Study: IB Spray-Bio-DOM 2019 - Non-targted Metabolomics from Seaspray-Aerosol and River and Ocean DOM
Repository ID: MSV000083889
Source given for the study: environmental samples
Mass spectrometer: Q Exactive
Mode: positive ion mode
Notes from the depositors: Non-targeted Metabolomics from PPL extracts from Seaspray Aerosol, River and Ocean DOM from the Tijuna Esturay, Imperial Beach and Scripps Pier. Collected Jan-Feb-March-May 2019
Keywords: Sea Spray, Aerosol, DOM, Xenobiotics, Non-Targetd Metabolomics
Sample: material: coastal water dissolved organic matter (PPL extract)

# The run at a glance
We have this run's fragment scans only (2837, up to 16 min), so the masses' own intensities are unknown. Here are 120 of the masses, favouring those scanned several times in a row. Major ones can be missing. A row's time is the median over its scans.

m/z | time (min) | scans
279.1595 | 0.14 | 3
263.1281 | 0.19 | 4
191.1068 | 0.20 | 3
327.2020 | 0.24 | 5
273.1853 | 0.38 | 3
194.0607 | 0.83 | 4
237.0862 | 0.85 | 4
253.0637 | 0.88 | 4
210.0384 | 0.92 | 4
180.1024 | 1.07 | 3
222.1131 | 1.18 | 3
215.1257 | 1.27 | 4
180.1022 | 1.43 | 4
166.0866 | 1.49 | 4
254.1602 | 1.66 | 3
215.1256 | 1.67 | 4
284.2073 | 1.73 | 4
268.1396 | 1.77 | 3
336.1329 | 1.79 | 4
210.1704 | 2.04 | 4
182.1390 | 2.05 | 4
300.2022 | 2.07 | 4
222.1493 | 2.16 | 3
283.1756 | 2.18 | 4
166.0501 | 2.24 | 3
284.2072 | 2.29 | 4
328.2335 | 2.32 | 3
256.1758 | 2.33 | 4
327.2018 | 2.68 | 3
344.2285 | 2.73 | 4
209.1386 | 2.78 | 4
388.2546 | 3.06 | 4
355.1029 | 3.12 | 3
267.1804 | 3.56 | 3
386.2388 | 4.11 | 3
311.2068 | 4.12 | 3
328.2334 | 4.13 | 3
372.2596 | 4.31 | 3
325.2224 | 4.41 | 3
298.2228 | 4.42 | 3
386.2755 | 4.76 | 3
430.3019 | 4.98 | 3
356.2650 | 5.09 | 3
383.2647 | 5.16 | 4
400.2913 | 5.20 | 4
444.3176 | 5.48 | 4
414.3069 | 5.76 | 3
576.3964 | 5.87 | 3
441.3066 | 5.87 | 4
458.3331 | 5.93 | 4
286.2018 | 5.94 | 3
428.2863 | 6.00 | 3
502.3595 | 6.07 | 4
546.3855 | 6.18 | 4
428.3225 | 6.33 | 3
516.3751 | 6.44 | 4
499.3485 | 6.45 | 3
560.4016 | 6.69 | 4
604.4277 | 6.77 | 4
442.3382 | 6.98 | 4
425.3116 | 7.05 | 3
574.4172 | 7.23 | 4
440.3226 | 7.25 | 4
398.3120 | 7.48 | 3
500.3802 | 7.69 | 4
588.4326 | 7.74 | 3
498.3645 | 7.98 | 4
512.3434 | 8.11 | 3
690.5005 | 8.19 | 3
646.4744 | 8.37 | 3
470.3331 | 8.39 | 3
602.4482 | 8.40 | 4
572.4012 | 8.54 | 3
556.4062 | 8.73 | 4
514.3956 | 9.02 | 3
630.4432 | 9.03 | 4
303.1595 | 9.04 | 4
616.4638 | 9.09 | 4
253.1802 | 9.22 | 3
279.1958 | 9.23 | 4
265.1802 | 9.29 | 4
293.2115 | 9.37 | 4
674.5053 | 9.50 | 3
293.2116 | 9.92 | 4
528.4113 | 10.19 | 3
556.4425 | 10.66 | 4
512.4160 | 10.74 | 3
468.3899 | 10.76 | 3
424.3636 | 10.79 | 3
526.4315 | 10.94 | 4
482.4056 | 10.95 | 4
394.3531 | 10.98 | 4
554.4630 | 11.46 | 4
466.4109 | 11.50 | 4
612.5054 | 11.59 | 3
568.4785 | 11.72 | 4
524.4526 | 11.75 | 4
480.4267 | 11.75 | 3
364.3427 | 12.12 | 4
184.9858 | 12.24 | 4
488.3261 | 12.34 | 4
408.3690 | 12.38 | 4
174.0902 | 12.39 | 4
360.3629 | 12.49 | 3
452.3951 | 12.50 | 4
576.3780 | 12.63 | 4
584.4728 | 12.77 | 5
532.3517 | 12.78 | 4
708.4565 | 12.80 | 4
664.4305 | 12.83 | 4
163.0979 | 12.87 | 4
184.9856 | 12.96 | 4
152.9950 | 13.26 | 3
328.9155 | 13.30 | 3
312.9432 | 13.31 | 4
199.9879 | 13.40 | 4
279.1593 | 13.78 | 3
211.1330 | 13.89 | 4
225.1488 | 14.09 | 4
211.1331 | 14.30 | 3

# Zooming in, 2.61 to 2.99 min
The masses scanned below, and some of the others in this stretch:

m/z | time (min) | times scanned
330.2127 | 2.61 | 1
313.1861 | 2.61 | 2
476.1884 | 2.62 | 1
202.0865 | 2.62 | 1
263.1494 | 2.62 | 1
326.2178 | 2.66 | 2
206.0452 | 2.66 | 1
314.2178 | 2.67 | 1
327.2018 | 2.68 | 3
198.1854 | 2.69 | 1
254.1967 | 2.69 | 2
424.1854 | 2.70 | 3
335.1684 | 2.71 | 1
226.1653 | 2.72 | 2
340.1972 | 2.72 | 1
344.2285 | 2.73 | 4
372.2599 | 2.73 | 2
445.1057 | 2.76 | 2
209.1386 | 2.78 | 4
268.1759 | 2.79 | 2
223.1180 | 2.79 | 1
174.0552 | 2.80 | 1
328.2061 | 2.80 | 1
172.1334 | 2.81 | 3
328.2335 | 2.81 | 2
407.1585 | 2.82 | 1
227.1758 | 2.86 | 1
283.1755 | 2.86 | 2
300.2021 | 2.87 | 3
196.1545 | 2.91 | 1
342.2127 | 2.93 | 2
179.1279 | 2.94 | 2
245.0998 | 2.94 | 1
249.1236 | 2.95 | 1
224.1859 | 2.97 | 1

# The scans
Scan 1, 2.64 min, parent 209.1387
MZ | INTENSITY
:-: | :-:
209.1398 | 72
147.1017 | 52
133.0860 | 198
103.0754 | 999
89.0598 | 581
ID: Composition C9H21O5+; not identified further. Estimated probability 1.00. Class: Organooxygen compounds.
Assigned peaks:
209.1398 C9H21O5+ precursor
147.1017 C7H15O3+ (C2H6O2 lost)
103.0754 C5H11O2+
89.0598 C4H9O2+

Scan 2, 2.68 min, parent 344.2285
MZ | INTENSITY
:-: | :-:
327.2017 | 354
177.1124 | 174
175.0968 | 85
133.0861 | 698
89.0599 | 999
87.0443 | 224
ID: [M+NH4]+ of C14H30O8; best candidate, uncertain: heptaethylene glycol, OCCOCCOCCOCCOCCOCCOCCO. Estimated probability 0.56. Class: Organooxygen compounds.
Assigned peaks:
327.2017 C14H31O8+ (NH3 lost)
177.1124 C8H17O4+
175.0968 C8H15O4+
89.0599 C4H9O2+
87.0443 C4H7O2+
Candidates for C14H30O8 [M+NH4]+, with the chance of each:
heptaethylene glycol, OCCOCCOCCOCCOCCOCCOCCO 0.56
other 0.44

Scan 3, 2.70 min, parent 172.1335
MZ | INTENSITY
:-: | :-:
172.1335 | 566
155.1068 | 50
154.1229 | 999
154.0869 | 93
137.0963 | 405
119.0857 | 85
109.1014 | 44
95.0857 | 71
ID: gabapentin, C9H17NO2, [M+H]+, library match (level 2). SMILES C1CCCC(CN)(CC(=O)O)C1. Compound class: Organic acids and derivatives > Carboxylic acids and derivatives.
Assigned peaks:
172.1335 C9H18NO2+ precursor
155.1068 C9H15O2+ (NH3 lost)
154.1229 C9H16NO+ (H2O lost)
137.0963 C9H13O+ (H2O + NH3 lost)
119.0857 C9H11+ (2 H2O + NH3 lost)
109.1014 C8H13+ (CH5NO2 lost)
95.0857 C7H11+ (C2H7NO2 lost)

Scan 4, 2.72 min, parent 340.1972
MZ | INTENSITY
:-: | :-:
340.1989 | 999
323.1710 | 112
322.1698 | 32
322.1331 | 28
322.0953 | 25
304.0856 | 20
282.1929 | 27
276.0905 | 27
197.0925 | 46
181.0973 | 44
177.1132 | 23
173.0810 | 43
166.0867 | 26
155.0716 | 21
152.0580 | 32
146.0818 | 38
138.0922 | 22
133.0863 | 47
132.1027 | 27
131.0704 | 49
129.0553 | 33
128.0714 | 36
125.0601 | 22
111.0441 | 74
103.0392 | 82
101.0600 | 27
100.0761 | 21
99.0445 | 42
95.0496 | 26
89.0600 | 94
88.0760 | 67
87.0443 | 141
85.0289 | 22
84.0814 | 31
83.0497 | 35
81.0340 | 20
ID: Tentative composition C14H30NO8+. Estimated probability 0.83.
Assigned peaks:
340.1989 C14H30NO8+ precursor
323.1710 C14H27O8+ (NH3 lost)
177.1132 C8H17O4+
173.0810 C8H13O4+
166.0867 C9H12NO2+
146.0818 C6H12NO3+
138.0922 C8H12NO+
132.1027 C6H14NO2+
131.0704 C6H11O3+
129.0553 C6H9O3+
128.0714 C6H10NO2+
125.0601 C7H9O2+
111.0441 C6H7O2+
103.0392 C4H7O3+
101.0600 C5H9O2+
100.0761 C5H10NO+
99.0445 C5H7O2+
95.0496 C6H7O+
89.0600 C4H9O2+
88.0760 C4H10NO+
87.0443 C4H7O2+
85.0289 C4H5O2+
84.0814 C5H10N+
83.0497 C5H7O+
81.0340 C5H5O+

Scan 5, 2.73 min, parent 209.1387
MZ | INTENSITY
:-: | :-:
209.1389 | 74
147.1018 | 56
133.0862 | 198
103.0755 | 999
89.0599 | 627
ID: Composition C9H21O5+; not identified further. Estimated probability 1.00. Class: Organooxygen compounds.
Assigned peaks:
209.1389 C9H21O5+ precursor
147.1018 C7H15O3+ (C2H6O2 lost)
103.0755 C5H11O2+
89.0599 C4H9O2+

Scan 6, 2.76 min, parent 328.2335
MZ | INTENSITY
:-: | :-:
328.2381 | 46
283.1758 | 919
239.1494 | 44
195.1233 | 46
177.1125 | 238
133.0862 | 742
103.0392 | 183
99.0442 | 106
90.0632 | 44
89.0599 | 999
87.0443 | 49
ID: [M+NH4]+ of C14H30O7; best candidate, uncertain: CCOCCOCCOCCOCCOCCOCCO. Estimated probability 0.62. Class: Organooxygen compounds.
Assigned peaks:
283.1758 C12H27O7+ (C2H7N lost)
239.1494 C10H23O6+ (C4H11NO lost)
195.1233 C8H19O5+
177.1125 C8H17O4+
103.0392 C4H7O3+
99.0442 C5H7O2+
89.0599 C4H9O2+
87.0443 C4H7O2+
Candidates for C14H30O7 [M+NH4]+, with the chance of each:
CCOCCOCCOCCOCCOCCOCCO 0.62
other 0.38

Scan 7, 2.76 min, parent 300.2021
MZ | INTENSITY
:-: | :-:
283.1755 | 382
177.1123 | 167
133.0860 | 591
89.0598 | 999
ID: Likely Hexaethylene glycol, OCCOCCOCCOCCOCCOCCO (C12H26O7, [M+NH4]+). Estimated probability 0.77. Class: Organooxygen compounds.
Assigned peaks:
283.1755 C12H27O7+ (NH3 lost)
89.0598 C4H9O2+ (*CCOCCO)
Candidates for C12H26O7 [M+NH4]+, with the chance of each:
Hexaethylene glycol, OCCOCCOCCOCCOCCOCCO 0.77
other 0.23

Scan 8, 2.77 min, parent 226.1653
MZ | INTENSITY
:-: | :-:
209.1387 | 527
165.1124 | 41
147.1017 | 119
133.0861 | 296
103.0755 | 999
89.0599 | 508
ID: Likely COCCOCCOCCOCCO (C9H20O5, [M+NH4]+). Estimated probability 0.81. Class: Organooxygen compounds.
Assigned peaks:
209.1387 C9H21O5+ (NH3 lost)
165.1124 C7H17O4+ (C2H7NO lost)
147.1017 C7H15O3+ (*CCOCCOCCOC)
103.0755 C5H11O2+ (*CCOCCOC)
89.0599 C4H9O2+
Candidates for C9H20O5 [M+NH4]+, with the chance of each:
COCCOCCOCCOCCO 0.81
other 0.19

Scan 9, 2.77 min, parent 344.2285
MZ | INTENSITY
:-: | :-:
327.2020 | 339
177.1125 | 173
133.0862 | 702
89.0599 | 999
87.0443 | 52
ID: [M+NH4]+ of C14H30O8; best candidate, uncertain: heptaethylene glycol, OCCOCCOCCOCCOCCOCCOCCO. Estimated probability 0.56. Class: Organooxygen compounds.
Assigned peaks:
327.2020 C14H31O8+ (NH3 lost)
177.1125 C8H17O4+
89.0599 C4H9O2+
87.0443 C4H7O2+
Candidates for C14H30O8 [M+NH4]+, with the chance of each:
heptaethylene glycol, OCCOCCOCCOCCOCCOCCOCCO 0.56
other 0.44

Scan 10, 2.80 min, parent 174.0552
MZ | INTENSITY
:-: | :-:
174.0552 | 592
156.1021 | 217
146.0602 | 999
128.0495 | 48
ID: C10H8NO2+; most likely C10H7NO2 as [M+H]+. No structure assigned. Estimated probability 0.96.
Assigned peaks:
174.0552 C10H8NO2+ precursor
146.0602 C9H8NO+ (CO lost)
128.0495 C9H6N+ (CH2O2 lost)
Candidates for C10H7NO2 [M+H]+, with the chance of each:
2-quinolinecarboxylic acid, O=C(O)c1ccc2ccccc2n1 0.47
other 0.53

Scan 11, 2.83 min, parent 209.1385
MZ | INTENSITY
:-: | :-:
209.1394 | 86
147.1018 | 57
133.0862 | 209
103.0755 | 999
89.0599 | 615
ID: Elutes with scan 8, and together they fit one molecule, C9H20O5, as [M+NH4]+ there and [M+H]+ here. The ion is then C9H21O5+.
Assigned peaks:
209.1394 C9H21O5+ precursor
147.1018 C7H15O3+ (C2H6O2 lost)
103.0755 C5H11O2+
89.0599 C4H9O2+

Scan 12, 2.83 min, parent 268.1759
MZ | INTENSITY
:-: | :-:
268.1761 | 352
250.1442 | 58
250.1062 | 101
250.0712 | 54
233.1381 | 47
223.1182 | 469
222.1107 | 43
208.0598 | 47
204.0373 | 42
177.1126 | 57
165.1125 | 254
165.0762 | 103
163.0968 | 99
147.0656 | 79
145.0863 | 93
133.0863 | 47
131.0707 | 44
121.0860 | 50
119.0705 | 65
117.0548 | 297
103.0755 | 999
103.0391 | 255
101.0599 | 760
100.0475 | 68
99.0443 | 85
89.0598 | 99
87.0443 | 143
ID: C11H26NO6+; most likely C11H22O6 as [M+NH4]+. No structure assigned. Estimated probability 0.80.
Assigned peaks:
268.1761 C11H26NO6+ precursor
233.1381 C11H21O5+ (H2O + NH3 lost)
223.1182 C9H19O6+ (C2H7N lost)
177.1126 C8H17O4+ (C3H9NO2 lost)
165.1125 C7H17O4+
165.0762 C6H13O5+
163.0968 C7H15O4+
147.0656 C6H11O4+
145.0863 C7H13O3+
131.0707 C6H11O3+
121.0860 C5H13O3+
119.0705 C5H11O3+
117.0548 C5H9O3+
103.0755 C5H11O2+
103.0391 C4H7O3+
101.0599 C5H9O2+
99.0443 C5H7O2+
89.0598 C4H9O2+
87.0443 C4H7O2+

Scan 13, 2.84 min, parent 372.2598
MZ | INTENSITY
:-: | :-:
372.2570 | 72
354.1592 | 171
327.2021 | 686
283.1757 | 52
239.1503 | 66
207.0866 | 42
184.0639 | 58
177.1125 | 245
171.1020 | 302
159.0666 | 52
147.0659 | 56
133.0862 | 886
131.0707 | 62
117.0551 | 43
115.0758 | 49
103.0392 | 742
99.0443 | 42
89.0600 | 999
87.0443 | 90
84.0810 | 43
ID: Tentative composition C16H38NO8+. Estimated probability 0.59.
Assigned peaks:
372.2570 C16H38NO8+ precursor
327.2021 C14H31O8+ (C2H7N lost)
283.1757 C12H27O7+ (C4H11NO lost)
239.1503 C10H23O6+
177.1125 C8H17O4+
171.1020 C9H15O3+
147.0659 C6H11O4+
131.0707 C6H11O3+
117.0551 C5H9O3+
115.0758 C6H11O2+
103.0392 C4H7O3+
99.0443 C5H7O2+
89.0600 C4H9O2+
87.0443 C4H7O2+

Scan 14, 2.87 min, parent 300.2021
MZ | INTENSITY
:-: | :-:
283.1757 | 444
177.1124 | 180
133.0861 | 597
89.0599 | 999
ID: Likely Hexaethylene glycol, OCCOCCOCCOCCOCCOCCO (C12H26O7, [M+NH4]+). Estimated probability 0.77. Class: Organooxygen compounds.
Assigned peaks:
283.1757 C12H27O7+ (NH3 lost)
89.0599 C4H9O2+ (*CCOCCO)
Candidates for C12H26O7 [M+NH4]+, with the chance of each:
Hexaethylene glycol, OCCOCCOCCOCCOCCOCCO 0.77
other 0.23

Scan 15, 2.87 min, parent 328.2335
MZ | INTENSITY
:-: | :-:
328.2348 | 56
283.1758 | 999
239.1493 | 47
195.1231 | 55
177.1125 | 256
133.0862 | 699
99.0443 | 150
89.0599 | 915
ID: [M+NH4]+ of C14H30O7; best candidate, uncertain: CCOCCOCCOCCOCCOCCOCCO. Estimated probability 0.63. Class: Organooxygen compounds.
Assigned peaks:
328.2348 C14H34NO7+ precursor
283.1758 C12H27O7+ (C2H7N lost)
239.1493 C10H23O6+ (C4H11NO lost)
195.1231 C8H19O5+
177.1125 C8H17O4+
99.0443 C5H7O2+
89.0599 C4H9O2+
Candidates for C14H30O7 [M+NH4]+, with the chance of each:
CCOCCOCCOCCOCCOCCOCCO 0.63
other 0.37

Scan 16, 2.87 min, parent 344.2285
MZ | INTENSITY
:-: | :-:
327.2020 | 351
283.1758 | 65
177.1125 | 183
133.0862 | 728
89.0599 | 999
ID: [M+NH4]+ of C14H30O8; best candidate, uncertain: heptaethylene glycol, OCCOCCOCCOCCOCCOCCOCCO. Estimated probability 0.56. Class: Organooxygen compounds.
Assigned peaks:
327.2020 C14H31O8+ (NH3 lost)
283.1758 C12H27O7+ (C2H7NO lost)
177.1125 C8H17O4+
89.0599 C4H9O2+
Candidates for C14H30O8 [M+NH4]+, with the chance of each:
heptaethylene glycol, OCCOCCOCCOCCOCCOCCOCCO 0.56
other 0.44

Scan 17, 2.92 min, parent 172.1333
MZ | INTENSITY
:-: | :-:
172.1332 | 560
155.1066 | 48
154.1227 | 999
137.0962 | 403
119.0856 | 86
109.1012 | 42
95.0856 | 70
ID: Neutral formula C9H17NO2 ([M+H]+); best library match gabapentin, SMILES NCC1(CC(=O)O)CCCCC1. Belongs to Carboxylic acids and derivatives.
Assigned peaks:
172.1332 C9H18NO2+ precursor
155.1066 C9H15O2+ (NH3 lost)
154.1227 C9H16NO+ (H2O lost)
137.0962 C9H13O+ (H2O + NH3 lost)
119.0856 C9H11+ (2 H2O + NH3 lost)
109.1012 C8H13+ (CH5NO2 lost)
95.0856 C7H11+ (C2H7NO2 lost)

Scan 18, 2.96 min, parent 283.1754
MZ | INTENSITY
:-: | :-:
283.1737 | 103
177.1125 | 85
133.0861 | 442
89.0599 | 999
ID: Elutes with scan 7, and together they fit one molecule, C12H26O7, as [M+NH4]+ there and [M+H]+ here. Putatively Hexaethylene glycol (C12H26O7, [M+H]+): OCCOCCOCCOCCOCCOCCO. (Organic oxygen compounds / Organooxygen compounds).
Assigned peaks:
283.1737 C12H27O7+ precursor
177.1125 C8H17O4+ (*CCOCCOCCOCCO)
89.0599 C4H9O2+ (*CCOCCO)

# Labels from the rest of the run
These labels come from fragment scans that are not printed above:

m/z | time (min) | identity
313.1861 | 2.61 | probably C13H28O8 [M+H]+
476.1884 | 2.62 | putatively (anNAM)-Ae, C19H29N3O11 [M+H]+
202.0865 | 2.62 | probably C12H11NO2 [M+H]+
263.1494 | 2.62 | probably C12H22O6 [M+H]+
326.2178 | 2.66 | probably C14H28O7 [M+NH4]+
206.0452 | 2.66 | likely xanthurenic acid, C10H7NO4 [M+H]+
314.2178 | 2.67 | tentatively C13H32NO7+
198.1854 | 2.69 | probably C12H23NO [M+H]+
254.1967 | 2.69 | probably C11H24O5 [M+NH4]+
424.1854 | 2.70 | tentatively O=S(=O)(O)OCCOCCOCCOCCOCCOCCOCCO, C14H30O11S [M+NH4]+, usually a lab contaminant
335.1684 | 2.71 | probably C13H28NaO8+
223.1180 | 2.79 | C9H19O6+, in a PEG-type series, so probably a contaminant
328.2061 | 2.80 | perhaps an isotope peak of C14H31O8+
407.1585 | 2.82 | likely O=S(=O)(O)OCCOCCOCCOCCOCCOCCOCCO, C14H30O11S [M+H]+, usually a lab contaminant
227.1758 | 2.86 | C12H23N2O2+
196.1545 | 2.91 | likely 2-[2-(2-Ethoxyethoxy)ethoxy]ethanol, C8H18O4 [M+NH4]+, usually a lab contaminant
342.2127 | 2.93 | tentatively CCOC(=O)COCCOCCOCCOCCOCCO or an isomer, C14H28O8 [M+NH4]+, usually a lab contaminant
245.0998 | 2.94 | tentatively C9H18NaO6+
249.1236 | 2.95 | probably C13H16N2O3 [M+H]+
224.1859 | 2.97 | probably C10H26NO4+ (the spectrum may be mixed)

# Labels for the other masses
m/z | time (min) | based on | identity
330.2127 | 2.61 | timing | probably [M+NH4]+ of the molecule that gives 313.1861 (C13H28O8)
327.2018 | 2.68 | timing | probably [M+H]+ of the molecule that gives 344.2285 (tentatively heptaethylene glycol), usually a lab contaminant
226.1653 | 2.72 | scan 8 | likely COCCOCCOCCOCCO, C9H20O5 [M+NH4]+, usually a lab contaminant
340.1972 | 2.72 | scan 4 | tentatively C14H30NO8+
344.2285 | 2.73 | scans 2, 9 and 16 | tentatively heptaethylene glycol, C14H30O8 [M+NH4]+, usually a lab contaminant
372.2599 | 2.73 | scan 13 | tentatively C16H38NO8+, in a PEG-type series, so probably a contaminant
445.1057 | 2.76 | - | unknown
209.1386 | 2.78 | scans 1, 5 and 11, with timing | probably [M+H]+ of the molecule that gives 226.1653 (likely COCCOCCOCCOCCO), usually a lab contaminant
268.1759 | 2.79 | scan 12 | probably C11H22O6 [M+NH4]+
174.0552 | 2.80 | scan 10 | probably C10H7NO2 [M+H]+
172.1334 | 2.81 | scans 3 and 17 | putatively gabapentin, C9H17NO2 [M+H]+
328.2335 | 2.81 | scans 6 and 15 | tentatively CCOCCOCCOCCOCCOCCOCCO, C14H30O7 [M+NH4]+, usually a lab contaminant
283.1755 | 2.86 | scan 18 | putatively Hexaethylene glycol, C12H26O7 [M+H]+, usually a lab contaminant
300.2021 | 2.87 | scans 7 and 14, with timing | probably [M+NH4]+ of the molecule that gives 283.1755 (putatively Hexaethylene glycol), usually a lab contaminant
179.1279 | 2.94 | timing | probably [M+H]+ of the molecule that gives 196.1545 (likely 2-[2-(2-Ethoxyethoxy)ethoxy]ethanol), usually a lab contaminant

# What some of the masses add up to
- At 2.61 min, 2 masses probably come from one molecule, C13H28O8: 313.1861 [M+H]+ and 330.2127 [M+NH4]+.
- At 2.72 min, 2 masses probably come from one molecule, likely COCCOCCOCCOCCO (C9H20O5), usually a lab contaminant: 226.1653 [M+NH4]+ and 209.1386 [M+H]+.
- At 2.73 min, 2 masses probably come from one molecule, tentatively heptaethylene glycol (C14H30O8), usually a lab contaminant: 344.2285 [M+NH4]+ and 327.2018 [M+H]+.
- At 2.86 min, 2 masses probably come from one molecule, putatively Hexaethylene glycol (C12H26O7), usually a lab contaminant: 283.1755 [M+H]+ and 300.2021 [M+NH4]+.
- At 2.91 min, 2 masses probably come from one molecule, likely 2-[2-(2-Ethoxyethoxy)ethoxy]ethanol (C8H18O4), usually a lab contaminant: 196.1545 [M+NH4]+ and 179.1279 [M+H]+.